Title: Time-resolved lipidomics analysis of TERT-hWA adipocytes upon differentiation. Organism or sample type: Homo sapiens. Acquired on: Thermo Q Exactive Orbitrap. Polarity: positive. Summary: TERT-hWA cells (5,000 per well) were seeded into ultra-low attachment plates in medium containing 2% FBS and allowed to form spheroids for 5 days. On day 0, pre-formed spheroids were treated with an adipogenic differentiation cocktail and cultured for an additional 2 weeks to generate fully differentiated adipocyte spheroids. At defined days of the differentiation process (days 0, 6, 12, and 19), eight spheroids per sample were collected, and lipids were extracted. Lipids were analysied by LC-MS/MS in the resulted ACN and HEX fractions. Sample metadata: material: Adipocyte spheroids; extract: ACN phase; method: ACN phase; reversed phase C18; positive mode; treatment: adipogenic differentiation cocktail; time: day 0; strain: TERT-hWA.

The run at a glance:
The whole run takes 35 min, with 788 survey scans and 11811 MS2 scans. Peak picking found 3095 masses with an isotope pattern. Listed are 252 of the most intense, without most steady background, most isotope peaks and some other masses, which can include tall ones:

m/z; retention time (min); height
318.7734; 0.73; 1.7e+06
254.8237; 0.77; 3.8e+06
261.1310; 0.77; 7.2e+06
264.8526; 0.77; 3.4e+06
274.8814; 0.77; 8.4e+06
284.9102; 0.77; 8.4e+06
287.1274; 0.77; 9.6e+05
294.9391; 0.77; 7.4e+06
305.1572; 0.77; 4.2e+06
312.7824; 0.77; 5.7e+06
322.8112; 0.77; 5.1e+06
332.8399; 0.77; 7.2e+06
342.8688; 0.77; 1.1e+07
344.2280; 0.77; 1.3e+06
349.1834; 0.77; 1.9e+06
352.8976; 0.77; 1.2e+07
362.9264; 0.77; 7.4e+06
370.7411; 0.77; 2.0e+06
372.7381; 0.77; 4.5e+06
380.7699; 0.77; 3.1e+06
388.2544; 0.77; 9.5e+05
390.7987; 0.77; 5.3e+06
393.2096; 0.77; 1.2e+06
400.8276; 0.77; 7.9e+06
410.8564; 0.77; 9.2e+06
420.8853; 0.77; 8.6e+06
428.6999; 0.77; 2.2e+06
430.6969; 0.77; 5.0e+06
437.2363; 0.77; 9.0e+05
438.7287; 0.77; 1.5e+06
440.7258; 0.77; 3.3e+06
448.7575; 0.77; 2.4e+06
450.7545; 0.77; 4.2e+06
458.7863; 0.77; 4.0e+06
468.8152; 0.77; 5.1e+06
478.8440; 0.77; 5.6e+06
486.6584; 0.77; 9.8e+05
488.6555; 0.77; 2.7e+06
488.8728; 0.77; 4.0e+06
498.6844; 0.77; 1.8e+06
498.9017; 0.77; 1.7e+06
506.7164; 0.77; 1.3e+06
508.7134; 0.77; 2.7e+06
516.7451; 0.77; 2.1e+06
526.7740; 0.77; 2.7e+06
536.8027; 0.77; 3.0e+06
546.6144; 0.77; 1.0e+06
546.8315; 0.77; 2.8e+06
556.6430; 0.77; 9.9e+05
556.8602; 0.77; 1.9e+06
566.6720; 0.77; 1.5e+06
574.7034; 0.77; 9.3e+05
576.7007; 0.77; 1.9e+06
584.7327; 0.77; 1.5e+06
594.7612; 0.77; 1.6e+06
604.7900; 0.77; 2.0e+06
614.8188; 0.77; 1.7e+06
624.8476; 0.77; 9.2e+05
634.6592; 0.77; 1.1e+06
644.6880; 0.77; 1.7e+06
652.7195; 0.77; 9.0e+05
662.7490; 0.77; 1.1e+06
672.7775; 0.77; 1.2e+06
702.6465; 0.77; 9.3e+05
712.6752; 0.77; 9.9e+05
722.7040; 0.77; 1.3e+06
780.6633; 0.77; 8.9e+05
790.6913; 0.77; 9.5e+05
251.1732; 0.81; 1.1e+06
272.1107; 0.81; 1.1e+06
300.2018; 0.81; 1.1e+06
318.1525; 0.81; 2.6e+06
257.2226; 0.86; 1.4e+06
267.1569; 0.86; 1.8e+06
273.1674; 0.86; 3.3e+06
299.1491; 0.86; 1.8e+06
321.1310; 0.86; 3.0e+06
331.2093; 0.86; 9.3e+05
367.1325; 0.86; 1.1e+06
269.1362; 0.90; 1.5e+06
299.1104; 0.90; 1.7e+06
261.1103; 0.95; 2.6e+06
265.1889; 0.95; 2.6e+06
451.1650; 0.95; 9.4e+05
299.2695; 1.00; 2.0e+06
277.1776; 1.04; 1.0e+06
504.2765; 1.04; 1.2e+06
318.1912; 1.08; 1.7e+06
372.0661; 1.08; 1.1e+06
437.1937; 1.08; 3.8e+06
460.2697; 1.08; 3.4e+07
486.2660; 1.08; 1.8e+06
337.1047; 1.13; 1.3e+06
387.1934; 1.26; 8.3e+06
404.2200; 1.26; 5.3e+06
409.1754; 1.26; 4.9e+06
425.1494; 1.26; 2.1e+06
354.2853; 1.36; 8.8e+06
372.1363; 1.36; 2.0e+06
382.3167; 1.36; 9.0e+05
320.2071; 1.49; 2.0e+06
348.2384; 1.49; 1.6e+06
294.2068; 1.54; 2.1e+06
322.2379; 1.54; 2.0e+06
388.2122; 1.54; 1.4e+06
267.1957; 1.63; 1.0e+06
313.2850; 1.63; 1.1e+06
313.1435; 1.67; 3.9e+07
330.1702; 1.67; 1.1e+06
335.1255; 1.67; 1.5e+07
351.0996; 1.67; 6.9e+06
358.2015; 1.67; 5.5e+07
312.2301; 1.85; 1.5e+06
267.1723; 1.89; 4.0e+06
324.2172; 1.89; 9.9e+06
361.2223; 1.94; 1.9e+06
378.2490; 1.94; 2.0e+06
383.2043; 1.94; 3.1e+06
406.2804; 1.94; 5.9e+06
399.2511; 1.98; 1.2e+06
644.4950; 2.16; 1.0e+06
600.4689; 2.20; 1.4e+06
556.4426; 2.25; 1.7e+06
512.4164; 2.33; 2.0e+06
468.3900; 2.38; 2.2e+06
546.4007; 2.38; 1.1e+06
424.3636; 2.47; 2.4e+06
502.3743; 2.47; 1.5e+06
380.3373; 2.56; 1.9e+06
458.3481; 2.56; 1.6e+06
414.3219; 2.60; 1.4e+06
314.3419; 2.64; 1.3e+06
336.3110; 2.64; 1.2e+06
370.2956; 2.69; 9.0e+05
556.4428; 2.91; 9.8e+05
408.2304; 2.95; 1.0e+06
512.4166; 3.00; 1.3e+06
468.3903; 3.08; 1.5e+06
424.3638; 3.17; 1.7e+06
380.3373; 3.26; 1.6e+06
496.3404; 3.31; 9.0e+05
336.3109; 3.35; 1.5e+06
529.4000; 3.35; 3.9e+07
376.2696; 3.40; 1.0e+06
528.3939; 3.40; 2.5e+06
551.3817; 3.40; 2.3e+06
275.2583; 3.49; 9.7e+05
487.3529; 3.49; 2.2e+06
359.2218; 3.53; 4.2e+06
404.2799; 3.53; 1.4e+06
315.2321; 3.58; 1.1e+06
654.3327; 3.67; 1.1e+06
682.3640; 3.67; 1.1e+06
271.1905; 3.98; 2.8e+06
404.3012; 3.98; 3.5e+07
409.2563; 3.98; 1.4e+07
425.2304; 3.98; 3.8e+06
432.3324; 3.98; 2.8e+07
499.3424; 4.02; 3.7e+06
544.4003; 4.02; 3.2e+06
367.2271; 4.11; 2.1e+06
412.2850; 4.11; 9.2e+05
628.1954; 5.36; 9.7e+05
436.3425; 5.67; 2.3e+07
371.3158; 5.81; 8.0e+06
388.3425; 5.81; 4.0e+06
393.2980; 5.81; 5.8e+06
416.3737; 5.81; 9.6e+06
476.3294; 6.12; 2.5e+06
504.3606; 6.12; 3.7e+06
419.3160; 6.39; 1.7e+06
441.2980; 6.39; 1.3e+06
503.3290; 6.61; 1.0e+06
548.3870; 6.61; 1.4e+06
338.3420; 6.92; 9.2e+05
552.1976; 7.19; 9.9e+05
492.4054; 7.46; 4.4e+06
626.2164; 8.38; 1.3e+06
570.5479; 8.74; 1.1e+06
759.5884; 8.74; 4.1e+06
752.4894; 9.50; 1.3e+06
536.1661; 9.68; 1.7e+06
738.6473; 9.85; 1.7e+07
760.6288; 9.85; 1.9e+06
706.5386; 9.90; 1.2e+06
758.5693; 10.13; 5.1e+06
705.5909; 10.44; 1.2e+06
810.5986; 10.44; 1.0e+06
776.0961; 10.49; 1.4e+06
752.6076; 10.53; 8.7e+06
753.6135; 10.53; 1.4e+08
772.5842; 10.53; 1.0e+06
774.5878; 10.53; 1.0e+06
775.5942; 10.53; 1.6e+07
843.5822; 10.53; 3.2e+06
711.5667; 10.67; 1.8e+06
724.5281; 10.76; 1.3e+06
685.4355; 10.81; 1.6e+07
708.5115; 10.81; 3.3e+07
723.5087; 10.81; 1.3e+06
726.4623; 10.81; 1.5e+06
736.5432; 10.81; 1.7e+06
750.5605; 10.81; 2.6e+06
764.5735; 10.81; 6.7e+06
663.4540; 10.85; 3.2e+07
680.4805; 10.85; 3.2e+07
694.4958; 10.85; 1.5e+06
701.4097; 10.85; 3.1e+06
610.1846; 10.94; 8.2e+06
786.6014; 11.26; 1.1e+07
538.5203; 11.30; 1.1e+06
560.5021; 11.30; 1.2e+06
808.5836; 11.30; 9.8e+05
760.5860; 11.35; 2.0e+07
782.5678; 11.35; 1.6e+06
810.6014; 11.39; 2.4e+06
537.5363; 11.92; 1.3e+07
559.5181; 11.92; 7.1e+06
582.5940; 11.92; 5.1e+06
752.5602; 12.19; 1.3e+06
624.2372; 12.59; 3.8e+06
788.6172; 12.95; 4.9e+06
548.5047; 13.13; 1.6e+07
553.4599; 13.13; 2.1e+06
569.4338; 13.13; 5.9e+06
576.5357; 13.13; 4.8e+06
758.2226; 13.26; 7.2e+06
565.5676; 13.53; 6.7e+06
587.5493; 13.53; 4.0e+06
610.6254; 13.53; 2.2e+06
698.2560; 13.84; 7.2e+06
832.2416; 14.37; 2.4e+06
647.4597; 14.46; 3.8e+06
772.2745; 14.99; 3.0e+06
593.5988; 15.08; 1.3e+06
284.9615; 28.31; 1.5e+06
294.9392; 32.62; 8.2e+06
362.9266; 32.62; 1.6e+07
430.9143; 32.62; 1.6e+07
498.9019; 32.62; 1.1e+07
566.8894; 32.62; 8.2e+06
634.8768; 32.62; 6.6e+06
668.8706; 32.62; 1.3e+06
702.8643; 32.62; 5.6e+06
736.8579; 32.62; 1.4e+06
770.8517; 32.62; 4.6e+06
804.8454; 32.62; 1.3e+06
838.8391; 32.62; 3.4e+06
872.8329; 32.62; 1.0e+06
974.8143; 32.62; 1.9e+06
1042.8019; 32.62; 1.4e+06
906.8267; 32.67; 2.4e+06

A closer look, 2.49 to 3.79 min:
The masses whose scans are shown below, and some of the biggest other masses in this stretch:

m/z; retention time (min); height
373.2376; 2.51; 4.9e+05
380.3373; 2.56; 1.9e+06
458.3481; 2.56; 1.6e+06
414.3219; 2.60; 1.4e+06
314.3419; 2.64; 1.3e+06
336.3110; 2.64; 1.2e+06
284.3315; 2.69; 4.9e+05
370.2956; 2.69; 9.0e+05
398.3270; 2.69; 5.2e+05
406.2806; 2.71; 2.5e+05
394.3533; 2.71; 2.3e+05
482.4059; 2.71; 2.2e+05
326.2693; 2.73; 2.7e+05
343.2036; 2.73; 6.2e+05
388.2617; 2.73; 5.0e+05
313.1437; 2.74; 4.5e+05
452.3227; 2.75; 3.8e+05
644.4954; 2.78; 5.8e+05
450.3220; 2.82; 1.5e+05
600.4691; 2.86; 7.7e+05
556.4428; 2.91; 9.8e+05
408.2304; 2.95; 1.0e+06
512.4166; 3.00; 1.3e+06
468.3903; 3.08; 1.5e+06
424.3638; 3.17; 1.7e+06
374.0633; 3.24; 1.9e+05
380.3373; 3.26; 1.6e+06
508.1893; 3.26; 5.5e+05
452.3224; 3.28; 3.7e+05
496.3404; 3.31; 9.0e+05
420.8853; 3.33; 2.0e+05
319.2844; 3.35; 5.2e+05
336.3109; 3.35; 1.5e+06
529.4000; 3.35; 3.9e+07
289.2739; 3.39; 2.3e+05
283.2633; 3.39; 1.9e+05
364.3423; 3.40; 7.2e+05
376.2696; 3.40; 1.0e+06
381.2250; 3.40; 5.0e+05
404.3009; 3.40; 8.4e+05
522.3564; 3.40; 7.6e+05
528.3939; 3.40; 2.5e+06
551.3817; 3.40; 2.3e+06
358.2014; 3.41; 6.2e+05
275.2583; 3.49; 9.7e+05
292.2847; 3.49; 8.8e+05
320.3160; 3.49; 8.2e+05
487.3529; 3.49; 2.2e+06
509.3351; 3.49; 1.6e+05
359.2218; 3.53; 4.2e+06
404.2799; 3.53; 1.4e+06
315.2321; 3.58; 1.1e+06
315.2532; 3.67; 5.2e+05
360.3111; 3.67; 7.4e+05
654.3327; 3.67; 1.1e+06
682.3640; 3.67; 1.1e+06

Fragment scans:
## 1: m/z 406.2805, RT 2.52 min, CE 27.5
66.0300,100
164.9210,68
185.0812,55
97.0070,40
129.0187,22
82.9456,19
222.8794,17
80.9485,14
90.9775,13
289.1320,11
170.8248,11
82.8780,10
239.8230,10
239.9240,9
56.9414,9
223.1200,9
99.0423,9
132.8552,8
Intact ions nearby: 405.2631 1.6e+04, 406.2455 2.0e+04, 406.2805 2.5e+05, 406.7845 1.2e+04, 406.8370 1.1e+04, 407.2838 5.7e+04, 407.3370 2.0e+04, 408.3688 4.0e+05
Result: Tentative composition C20H40NO7+. This spectrum alone may not be enough to confirm it. Some main peaks are unassigned, so the spectrum may be mixed.

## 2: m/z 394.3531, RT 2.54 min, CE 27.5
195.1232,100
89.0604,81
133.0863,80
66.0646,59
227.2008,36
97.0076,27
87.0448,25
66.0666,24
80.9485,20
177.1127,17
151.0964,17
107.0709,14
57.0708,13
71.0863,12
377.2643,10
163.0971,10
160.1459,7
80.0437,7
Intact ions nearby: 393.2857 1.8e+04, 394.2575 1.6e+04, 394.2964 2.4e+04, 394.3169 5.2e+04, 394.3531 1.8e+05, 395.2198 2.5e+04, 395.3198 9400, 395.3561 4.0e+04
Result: Ion C21H48NO5+, likely [M+NH4]+ of C21H44O5; structure open. Estimated probability 0.87. Class: Organooxygen compounds.
Candidates for C21H44O5 [M+NH4]+, with the chance of each: 2-[2-[2-(2-tridecoxyethoxy)ethoxy]ethoxy]ethanol, CCCCCCCCCCCCCOCCOCCOCCOCCO (0.23); CCCCCCCCCCCC(C)OCCOCCOCCOCCO (in silico) (0.04); not listed (0.73)
Peak assignments: 57.0708 C4H9+; 71.0863 C5H11+; 87.0448 C4H7O2+; 107.0709 C4H11O3+; 151.0964 C6H15O4+; 163.0971 C7H15O4+; 195.1232 C8H19O5+

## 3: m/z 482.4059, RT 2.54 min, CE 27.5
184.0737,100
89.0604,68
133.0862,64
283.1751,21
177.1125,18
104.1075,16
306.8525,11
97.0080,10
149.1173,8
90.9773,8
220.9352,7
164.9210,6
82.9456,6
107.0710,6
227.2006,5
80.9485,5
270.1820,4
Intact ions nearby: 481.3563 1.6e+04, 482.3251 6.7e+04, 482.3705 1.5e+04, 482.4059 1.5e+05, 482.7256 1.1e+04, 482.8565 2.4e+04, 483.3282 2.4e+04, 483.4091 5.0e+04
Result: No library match. No confident formula. By mass alone: 149.1173 C7H17O3+, 133.0862 C6H13O3+, 107.0710 C4H11O3+, 104.1075 C5H14NO+, 89.0604 C4H9O2+. Often a marker: 133.0862 (polyethylene glycol unit), 104.1075 (choline), 89.0604 (polyethylene glycol unit); isomers are possible.

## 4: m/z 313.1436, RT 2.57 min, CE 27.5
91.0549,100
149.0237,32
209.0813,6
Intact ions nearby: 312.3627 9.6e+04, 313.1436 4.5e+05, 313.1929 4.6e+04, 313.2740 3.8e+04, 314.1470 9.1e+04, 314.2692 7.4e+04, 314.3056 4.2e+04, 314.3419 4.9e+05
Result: Likely Benzyl butyl phthalate, CCCCOC(=O)c1ccccc1C(=O)OCc1ccccc1 or a close isomer (C19H20O4, [M+H]+). Estimated probability 0.83. Class: Benzene and substituted derivatives.
Peak assignments: 91.0549 C7H7+; 149.0237 C8H5O3+; 209.0813 C11H13O4+

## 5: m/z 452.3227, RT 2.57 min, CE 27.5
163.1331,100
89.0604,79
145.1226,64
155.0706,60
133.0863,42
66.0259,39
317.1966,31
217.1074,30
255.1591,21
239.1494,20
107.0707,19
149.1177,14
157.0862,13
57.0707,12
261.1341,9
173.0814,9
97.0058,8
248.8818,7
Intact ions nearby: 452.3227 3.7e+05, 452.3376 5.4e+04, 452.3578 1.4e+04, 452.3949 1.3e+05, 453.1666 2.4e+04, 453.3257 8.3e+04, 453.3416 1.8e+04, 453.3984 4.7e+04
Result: [M+NH4]+ of C22H42O8, probably Bis[2-(2-butoxyethoxy)ethyl] hexandioate, CCCCOCCOCCOC(=O)CCCCC(=O)OCCOCCOCCCC. Estimated probability 0.71.
Candidates for C22H42O8 [M+NH4]+, with the chance of each: Bis[2-(2-butoxyethoxy)ethyl] hexandioate, CCCCOCCOCCOC(=O)CCCCC(=O)OCCOCCOCCCC (0.71); not listed (0.29)
Peak assignments: 57.0707 C4H9+ (piece *CCCC); 89.0604 C4H9O2+; 107.0707 C4H11O3+; 133.0863 C6H13O3+; 145.1226 C8H17O2+ (piece *CCOCCOCCCC); 149.1177 C7H17O3+; 155.0706 C8H11O3+; 157.0862 C8H13O3+; 163.1331 C8H19O3+ (piece *OCCOCCOCCCC); 173.0814 C8H13O4+; 217.1074 C10H17O5+; 239.1494 C10H23O6+

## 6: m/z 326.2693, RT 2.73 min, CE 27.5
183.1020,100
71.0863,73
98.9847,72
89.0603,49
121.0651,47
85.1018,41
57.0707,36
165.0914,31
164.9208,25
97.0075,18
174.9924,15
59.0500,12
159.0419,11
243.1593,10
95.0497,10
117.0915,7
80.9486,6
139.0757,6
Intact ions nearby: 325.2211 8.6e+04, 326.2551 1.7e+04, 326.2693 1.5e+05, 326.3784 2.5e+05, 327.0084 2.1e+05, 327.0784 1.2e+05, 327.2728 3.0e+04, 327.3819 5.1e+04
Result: Ion C19H36NO3+, likely [M+NH4]+ of C19H32O3; structure open. Estimated probability 0.96.
Candidates for C19H32O3 [M+NH4]+, with the chance of each: 2-[2-[4-(2-methyloctan-2-yl)phenoxy]ethoxy]ethanol, CCCCCCC(C)(C)c1ccc(OCCOCCO)cc1 (0.15); 2-[2-(4-nonylphenoxy)ethoxy]ethanol, CCCCCCCCCc1ccc(OCCOCCO)cc1 (0.07); 2-[2-(4-nonan-2-ylphenoxy)ethoxy]ethanol, CCCCCCCC(C)c1ccc(OCCOCCO)cc1 (0.03); not listed (0.75)
Peak assignments: 57.0707 C4H9+; 59.0500 C3H7O+; 71.0863 C5H11+; 85.1018 C6H13+; 95.0497 C6H7O+; 117.0915 C6H13O2+; 121.0651 C8H9O+; 139.0757 C8H11O2+; 165.0914 C10H13O2+; 183.1020 C10H15O3+

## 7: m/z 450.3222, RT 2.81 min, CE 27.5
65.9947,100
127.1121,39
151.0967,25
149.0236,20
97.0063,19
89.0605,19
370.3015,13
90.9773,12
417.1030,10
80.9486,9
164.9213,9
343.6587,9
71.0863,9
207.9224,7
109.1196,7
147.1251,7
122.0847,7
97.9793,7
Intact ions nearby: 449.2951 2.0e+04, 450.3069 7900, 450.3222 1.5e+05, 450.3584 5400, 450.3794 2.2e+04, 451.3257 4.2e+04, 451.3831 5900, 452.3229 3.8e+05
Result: The ion is C26H44NO5+. Estimated probability 0.94.
Peak assignments: 71.0863 C5H11+; 127.1121 C8H15O+; 149.0236 C8H5O3+; 151.0967 C6H15O4+

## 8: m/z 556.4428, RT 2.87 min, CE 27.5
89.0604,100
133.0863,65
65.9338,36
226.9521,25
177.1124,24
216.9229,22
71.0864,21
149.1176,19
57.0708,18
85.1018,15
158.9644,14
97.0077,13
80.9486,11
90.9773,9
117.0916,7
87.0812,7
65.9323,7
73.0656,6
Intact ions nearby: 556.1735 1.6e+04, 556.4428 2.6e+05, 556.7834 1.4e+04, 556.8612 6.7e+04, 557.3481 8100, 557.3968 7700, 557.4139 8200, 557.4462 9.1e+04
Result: Ion C28H62NO9+, likely [M+NH4]+ of C28H58O9; structure open. Estimated probability 1.00. Class: Organooxygen compounds.
Candidates for C28H58O9 [M+NH4]+, with the chance of each: Octaethylene glycol monododecyl ether, CCCCCCCCCCCCOCCOCCOCCOCCOCCOCCOCCOCCO (0.49); CCCCCCOCCOCCOCCOCCOCCOCCOCCOCCOCCCCCC (0.05); CCCCCCCCCCCCC(O)COCCOCCOCCOCCOCCOCCOCCO (0.03); not listed (0.43)
Peak assignments: 57.0708 C4H9+; 71.0864 C5H11+; 73.0656 C4H9O+; 85.1018 C6H13+; 87.0812 C5H11O+; 89.0604 C4H9O2+; 117.0916 C6H13O2+; 133.0863 C6H13O3+; 149.1176 C7H17O3+; 177.1124 C8H17O4+

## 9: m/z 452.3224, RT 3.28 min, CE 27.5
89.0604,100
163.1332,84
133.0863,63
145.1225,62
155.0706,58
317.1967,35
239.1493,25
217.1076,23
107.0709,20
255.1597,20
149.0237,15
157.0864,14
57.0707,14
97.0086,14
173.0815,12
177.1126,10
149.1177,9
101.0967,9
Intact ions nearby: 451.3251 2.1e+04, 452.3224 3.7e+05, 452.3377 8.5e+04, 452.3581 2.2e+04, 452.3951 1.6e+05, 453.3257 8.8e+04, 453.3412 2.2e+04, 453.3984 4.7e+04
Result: [M+NH4]+ of C22H42O8, probably Bis[2-(2-butoxyethoxy)ethyl] hexandioate, CCCCOCCOCCOC(=O)CCCCC(=O)OCCOCCOCCCC. Estimated probability 0.71.
Candidates for C22H42O8 [M+NH4]+, with the chance of each: Bis[2-(2-butoxyethoxy)ethyl] hexandioate, CCCCOCCOCCOC(=O)CCCCC(=O)OCCOCCOCCCC (0.71); not listed (0.29)
Peak assignments: 57.0707 C4H9+ (piece *CCCC); 89.0604 C4H9O2+; 101.0967 C6H13O+ (piece *CCOCCCC); 107.0709 C4H11O3+; 133.0863 C6H13O3+; 145.1225 C8H17O2+ (piece *CCOCCOCCCC); 149.0237 C8H5O3+; 149.1177 C7H17O3+; 155.0706 C8H11O3+; 157.0864 C8H13O3+; 163.1332 C8H19O3+ (piece *OCCOCCOCCCC); 173.0815 C8H13O4+; 177.1126 C8H17O4+; 217.1076 C10H17O5+; 239.1493 C10H23O6+

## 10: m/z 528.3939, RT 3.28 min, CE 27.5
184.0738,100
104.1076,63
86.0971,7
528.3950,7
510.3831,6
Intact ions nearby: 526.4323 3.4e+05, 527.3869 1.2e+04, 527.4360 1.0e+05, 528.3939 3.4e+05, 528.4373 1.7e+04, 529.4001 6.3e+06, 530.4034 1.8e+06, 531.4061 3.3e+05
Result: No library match. No confident formula. By mass alone: 104.1076 C5H14NO+, 86.0971 C5H12N+. Often a marker: 104.1076 (choline); isomers are possible.

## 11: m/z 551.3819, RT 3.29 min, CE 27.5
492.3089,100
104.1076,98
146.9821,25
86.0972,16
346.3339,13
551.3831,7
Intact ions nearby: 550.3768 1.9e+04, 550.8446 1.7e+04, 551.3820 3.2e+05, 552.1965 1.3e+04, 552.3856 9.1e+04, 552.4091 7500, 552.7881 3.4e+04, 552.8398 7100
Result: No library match. No confident formula. Mass differences fit C3H9N to 492.3089. By mass alone: 104.1076 C5H14NO+. Often a marker: 104.1076 (choline); isomers are possible.

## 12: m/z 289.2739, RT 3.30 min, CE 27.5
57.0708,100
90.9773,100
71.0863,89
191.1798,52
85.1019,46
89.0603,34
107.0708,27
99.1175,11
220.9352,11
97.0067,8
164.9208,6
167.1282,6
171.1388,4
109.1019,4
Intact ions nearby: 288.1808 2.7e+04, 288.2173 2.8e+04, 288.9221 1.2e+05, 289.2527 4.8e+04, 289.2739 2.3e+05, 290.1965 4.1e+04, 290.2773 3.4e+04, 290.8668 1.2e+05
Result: Ion C17H37O3+, likely [M+H]+ of C17H36O3; structure open. Estimated probability 0.97. Class: Organooxygen compounds.
Peak assignments: 57.0708 C4H9+; 71.0863 C5H11+; 85.1019 C6H13+; 99.1175 C7H15+; 107.0708 C4H11O3+; 109.1019 C8H13+; 191.1798 C14H23+

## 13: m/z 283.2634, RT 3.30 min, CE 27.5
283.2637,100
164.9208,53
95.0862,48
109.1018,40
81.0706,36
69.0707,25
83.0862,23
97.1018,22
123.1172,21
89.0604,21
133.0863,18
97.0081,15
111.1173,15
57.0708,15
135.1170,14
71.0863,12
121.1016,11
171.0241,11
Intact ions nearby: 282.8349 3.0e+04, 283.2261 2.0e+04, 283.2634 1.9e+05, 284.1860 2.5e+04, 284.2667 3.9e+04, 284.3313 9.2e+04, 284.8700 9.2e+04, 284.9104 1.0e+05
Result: Ion C18H35O2+, likely [M+H]+ of C18H34O2; structure open. Estimated probability 0.77.
Peak assignments: 57.0708 C4H9+; 69.0707 C5H9+; 71.0863 C5H11+; 81.0706 C6H9+; 83.0862 C6H11+; 95.0862 C7H11+; 97.1018 C7H13+; 109.1018 C8H13+; 111.1173 C8H15+; 121.1016 C9H13+; 123.1172 C9H15+; 135.1170 C10H15+; 283.2637 C18H35O2+ (precursor)

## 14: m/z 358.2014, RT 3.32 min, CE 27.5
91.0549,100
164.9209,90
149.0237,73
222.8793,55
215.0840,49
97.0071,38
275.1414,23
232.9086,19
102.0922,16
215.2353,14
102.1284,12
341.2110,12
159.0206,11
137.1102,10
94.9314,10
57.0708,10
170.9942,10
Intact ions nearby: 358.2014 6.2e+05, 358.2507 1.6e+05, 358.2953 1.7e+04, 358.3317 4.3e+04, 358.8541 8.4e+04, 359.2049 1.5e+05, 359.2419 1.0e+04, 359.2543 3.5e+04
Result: Tentative composition C21H28NO4+. This spectrum alone may not be enough to confirm it. Some main peaks are unassigned, so the spectrum may be mixed.

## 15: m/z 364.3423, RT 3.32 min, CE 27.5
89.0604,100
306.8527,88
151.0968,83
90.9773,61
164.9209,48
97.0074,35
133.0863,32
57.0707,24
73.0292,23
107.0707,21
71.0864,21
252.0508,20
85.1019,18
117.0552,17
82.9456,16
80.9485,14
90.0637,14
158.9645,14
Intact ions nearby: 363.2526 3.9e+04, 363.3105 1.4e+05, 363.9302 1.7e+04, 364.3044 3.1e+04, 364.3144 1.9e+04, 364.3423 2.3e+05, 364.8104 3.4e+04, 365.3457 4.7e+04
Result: [M+NH4]+ of C20H42O4; a weak lead is 2-[2-(2-tetradecoxyethoxy)ethoxy]ethanol, CCCCCCCCCCCCCCOCCOCCOCCO or something close to it. Estimated probability 0.60.
Peak assignments: 57.0707 C4H9+; 71.0864 C5H11+; 73.0292 C3H5O2+; 85.1019 C6H13+; 107.0707 C4H11O3+; 117.0552 C5H9O3+; 151.0968 C6H15O4+

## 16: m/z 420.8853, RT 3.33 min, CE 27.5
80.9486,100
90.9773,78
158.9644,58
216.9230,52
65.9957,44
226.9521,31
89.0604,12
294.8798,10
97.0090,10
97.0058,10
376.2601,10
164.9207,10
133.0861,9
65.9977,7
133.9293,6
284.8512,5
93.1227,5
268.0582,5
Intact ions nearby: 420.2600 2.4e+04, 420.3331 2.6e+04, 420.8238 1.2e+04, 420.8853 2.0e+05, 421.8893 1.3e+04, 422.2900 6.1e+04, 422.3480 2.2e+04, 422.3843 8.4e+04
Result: Reads as inorganic or metal-containing ion. Estimated probability 0.80.

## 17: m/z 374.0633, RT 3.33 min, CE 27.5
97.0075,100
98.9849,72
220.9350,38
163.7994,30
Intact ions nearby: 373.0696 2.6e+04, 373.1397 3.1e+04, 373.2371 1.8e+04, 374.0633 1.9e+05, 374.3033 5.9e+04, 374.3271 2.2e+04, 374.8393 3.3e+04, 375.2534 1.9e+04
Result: Reads as inorganic or metal-containing ion. Estimated probability 0.80.

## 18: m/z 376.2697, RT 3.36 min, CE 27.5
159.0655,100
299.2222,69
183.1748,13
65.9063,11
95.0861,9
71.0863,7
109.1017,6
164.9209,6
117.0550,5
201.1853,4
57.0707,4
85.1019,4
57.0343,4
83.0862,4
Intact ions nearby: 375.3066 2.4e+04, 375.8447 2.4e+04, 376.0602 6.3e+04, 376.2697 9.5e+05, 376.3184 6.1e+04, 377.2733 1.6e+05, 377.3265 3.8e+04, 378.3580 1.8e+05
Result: Ion C19H38NO6+, likely [M+NH4]+ of C19H34O6; structure open. Estimated probability 1.00. Class: Glycerolipids.
Peak assignments: 57.0343 C3H5O+; 57.0707 C4H9+; 71.0863 C5H11+; 83.0862 C6H11+; 85.1019 C6H13+; 95.0861 C7H11+; 109.1017 C8H13+; 117.0550 C5H9O3+; 159.0655 C7H11O4+; 183.1748 C12H23O+; 201.1853 C12H25O2+; 299.2222 C17H31O4+ (loss of C2H7NO2)

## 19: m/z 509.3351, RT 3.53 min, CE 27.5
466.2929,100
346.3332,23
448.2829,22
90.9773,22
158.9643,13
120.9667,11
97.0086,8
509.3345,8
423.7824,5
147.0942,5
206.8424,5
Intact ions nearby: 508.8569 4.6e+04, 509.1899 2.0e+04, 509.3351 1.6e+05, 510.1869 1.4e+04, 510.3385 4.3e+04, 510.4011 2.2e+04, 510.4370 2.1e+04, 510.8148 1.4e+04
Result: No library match. No confident formula.

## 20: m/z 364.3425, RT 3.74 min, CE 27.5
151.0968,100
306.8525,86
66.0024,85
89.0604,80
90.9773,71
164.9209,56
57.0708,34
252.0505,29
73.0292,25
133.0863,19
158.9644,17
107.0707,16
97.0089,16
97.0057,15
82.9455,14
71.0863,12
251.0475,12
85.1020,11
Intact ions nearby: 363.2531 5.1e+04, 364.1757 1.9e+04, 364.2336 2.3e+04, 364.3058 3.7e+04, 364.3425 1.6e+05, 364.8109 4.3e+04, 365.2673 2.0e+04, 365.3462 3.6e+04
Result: [M+NH4]+ of C20H42O4; a weak lead is 2-[2-(2-tetradecoxyethoxy)ethoxy]ethanol, CCCCCCCCCCCCCCOCCOCCOCCO or something close to it. Some main peaks are unassigned, so the spectrum may be mixed. The spectrum may be mixed.

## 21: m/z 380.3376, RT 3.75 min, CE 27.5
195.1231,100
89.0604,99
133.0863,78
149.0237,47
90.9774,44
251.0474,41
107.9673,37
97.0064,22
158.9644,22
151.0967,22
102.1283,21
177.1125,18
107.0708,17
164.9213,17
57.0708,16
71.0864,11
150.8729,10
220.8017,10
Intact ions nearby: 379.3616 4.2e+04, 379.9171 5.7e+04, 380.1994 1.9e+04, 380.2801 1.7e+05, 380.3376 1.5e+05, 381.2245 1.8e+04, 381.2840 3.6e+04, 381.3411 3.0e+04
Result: The ion is C20H46NO5+. Estimated probability 0.96. Class: Organooxygen compounds.
Peak assignments: 57.0708 C4H9+; 71.0864 C5H11+; 107.0708 C4H11O3+; 151.0967 C6H15O4+; 195.1231 C8H19O5+

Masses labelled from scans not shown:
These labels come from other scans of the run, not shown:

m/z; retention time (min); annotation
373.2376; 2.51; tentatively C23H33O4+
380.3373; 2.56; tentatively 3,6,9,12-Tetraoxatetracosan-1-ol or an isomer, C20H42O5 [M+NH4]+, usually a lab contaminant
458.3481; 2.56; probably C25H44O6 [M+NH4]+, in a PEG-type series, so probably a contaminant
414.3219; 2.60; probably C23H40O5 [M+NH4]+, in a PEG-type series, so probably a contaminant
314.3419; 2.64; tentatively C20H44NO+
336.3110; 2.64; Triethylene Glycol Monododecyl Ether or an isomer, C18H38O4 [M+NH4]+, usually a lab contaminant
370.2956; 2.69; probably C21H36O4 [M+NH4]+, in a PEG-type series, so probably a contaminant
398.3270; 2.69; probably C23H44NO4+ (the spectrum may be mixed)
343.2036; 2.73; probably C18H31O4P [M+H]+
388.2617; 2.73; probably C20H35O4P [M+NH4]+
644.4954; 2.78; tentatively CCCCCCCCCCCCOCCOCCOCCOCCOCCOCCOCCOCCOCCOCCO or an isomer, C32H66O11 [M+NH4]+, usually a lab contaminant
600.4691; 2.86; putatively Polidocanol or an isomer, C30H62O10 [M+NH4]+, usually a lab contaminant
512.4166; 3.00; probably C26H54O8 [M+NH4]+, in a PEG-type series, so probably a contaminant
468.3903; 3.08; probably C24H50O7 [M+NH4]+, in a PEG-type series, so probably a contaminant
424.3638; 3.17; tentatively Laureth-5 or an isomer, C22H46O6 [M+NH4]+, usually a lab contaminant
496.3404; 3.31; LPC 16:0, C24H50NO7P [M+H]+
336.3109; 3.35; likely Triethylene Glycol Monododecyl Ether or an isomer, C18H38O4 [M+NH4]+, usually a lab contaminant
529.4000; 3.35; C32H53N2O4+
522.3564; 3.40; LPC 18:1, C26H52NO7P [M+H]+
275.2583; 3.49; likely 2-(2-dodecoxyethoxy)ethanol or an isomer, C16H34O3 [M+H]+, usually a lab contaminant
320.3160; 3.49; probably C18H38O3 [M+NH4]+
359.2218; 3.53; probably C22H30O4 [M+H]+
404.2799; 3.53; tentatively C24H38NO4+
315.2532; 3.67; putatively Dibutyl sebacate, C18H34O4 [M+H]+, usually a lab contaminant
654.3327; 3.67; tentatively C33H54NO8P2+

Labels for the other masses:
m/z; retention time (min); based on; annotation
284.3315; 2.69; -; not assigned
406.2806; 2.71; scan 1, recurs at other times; tentatively C20H40NO7+ (the spectrum may be mixed) (perhaps background, or a peak's tail)
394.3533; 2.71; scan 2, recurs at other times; probably C21H44O5 [M+NH4]+ (perhaps background, or a peak's tail)
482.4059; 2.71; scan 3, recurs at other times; not assigned (perhaps background, or a peak's tail)
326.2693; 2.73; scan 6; probably C19H32O3 [M+NH4]+, in a PEG-type series, so probably a contaminant
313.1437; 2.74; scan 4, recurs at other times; likely Benzyl butyl phthalate or an isomer, C19H20O4 [M+H]+, usually a lab contaminant (perhaps background, or a peak's tail)
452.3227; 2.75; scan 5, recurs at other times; likely Bis[2-(2-butoxyethoxy)ethyl] hexandioate, C22H42O8 [M+NH4]+, usually a lab contaminant (perhaps background, or a peak's tail)
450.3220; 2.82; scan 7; C26H44NO5+
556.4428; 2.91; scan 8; probably C28H58O9 [M+NH4]+, in a PEG-type series, so probably a contaminant
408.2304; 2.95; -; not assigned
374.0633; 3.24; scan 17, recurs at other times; probably an inorganic or metal-containing ion (perhaps background, or a peak's tail)
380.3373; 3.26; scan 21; C20H46NO5+, in a PEG-type series, so probably a contaminant
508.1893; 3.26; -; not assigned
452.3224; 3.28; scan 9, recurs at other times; likely Bis[2-(2-butoxyethoxy)ethyl] hexandioate, C22H42O8 [M+NH4]+, usually a lab contaminant (perhaps background, or a peak's tail)
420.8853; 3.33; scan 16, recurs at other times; probably an inorganic or metal-containing ion (perhaps background, or a peak's tail)
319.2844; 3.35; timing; probably [M+H]+ of the molecule that gives 336.3109 (likely Triethylene Glycol Monododecyl Ether or an isomer), usually a lab contaminant
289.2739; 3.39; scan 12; probably C17H36O3 [M+H]+
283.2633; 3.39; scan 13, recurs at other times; probably C18H34O2 [M+H]+ (perhaps background, or a peak's tail)
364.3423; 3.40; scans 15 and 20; tentatively 2-[2-(2-tetradecoxyethoxy)ethoxy]ethanol or an isomer, C20H42O4 [M+NH4]+, usually a lab contaminant
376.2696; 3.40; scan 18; probably C19H34O6 [M+NH4]+
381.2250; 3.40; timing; probably [M+Na]+ of the molecule that gives 376.2696 (C19H34O6)
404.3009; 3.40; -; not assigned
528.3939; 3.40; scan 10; not assigned
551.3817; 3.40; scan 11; not assigned
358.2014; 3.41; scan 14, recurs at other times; tentatively C21H28NO4+ (the spectrum may be mixed) (perhaps background, or a peak's tail)
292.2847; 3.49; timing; probably [M+NH4]+ of the molecule that gives 275.2583 (likely 2-(2-dodecoxyethoxy)ethanol or an isomer), usually a lab contaminant
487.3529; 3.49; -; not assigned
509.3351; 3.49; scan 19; not assigned
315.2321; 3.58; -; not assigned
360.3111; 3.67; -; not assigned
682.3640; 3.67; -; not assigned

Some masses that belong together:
- At 3.35 min, 2 masses probably come from one molecule, likely Triethylene Glycol Monododecyl Ether or an isomer (C18H38O4), usually a lab contaminant: 336.3109 [M+NH4]+ and 319.2844 [M+H]+.
- At 3.40 min, 2 masses probably come from one molecule, C19H34O6: 376.2696 [M+NH4]+ and 381.2250 [M+Na]+.
- At 3.49 min, 2 masses probably come from one molecule, likely 2-(2-dodecoxyethoxy)ethanol or an isomer (C16H34O3), usually a lab contaminant: 275.2583 [M+H]+ and 292.2847 [M+NH4]+.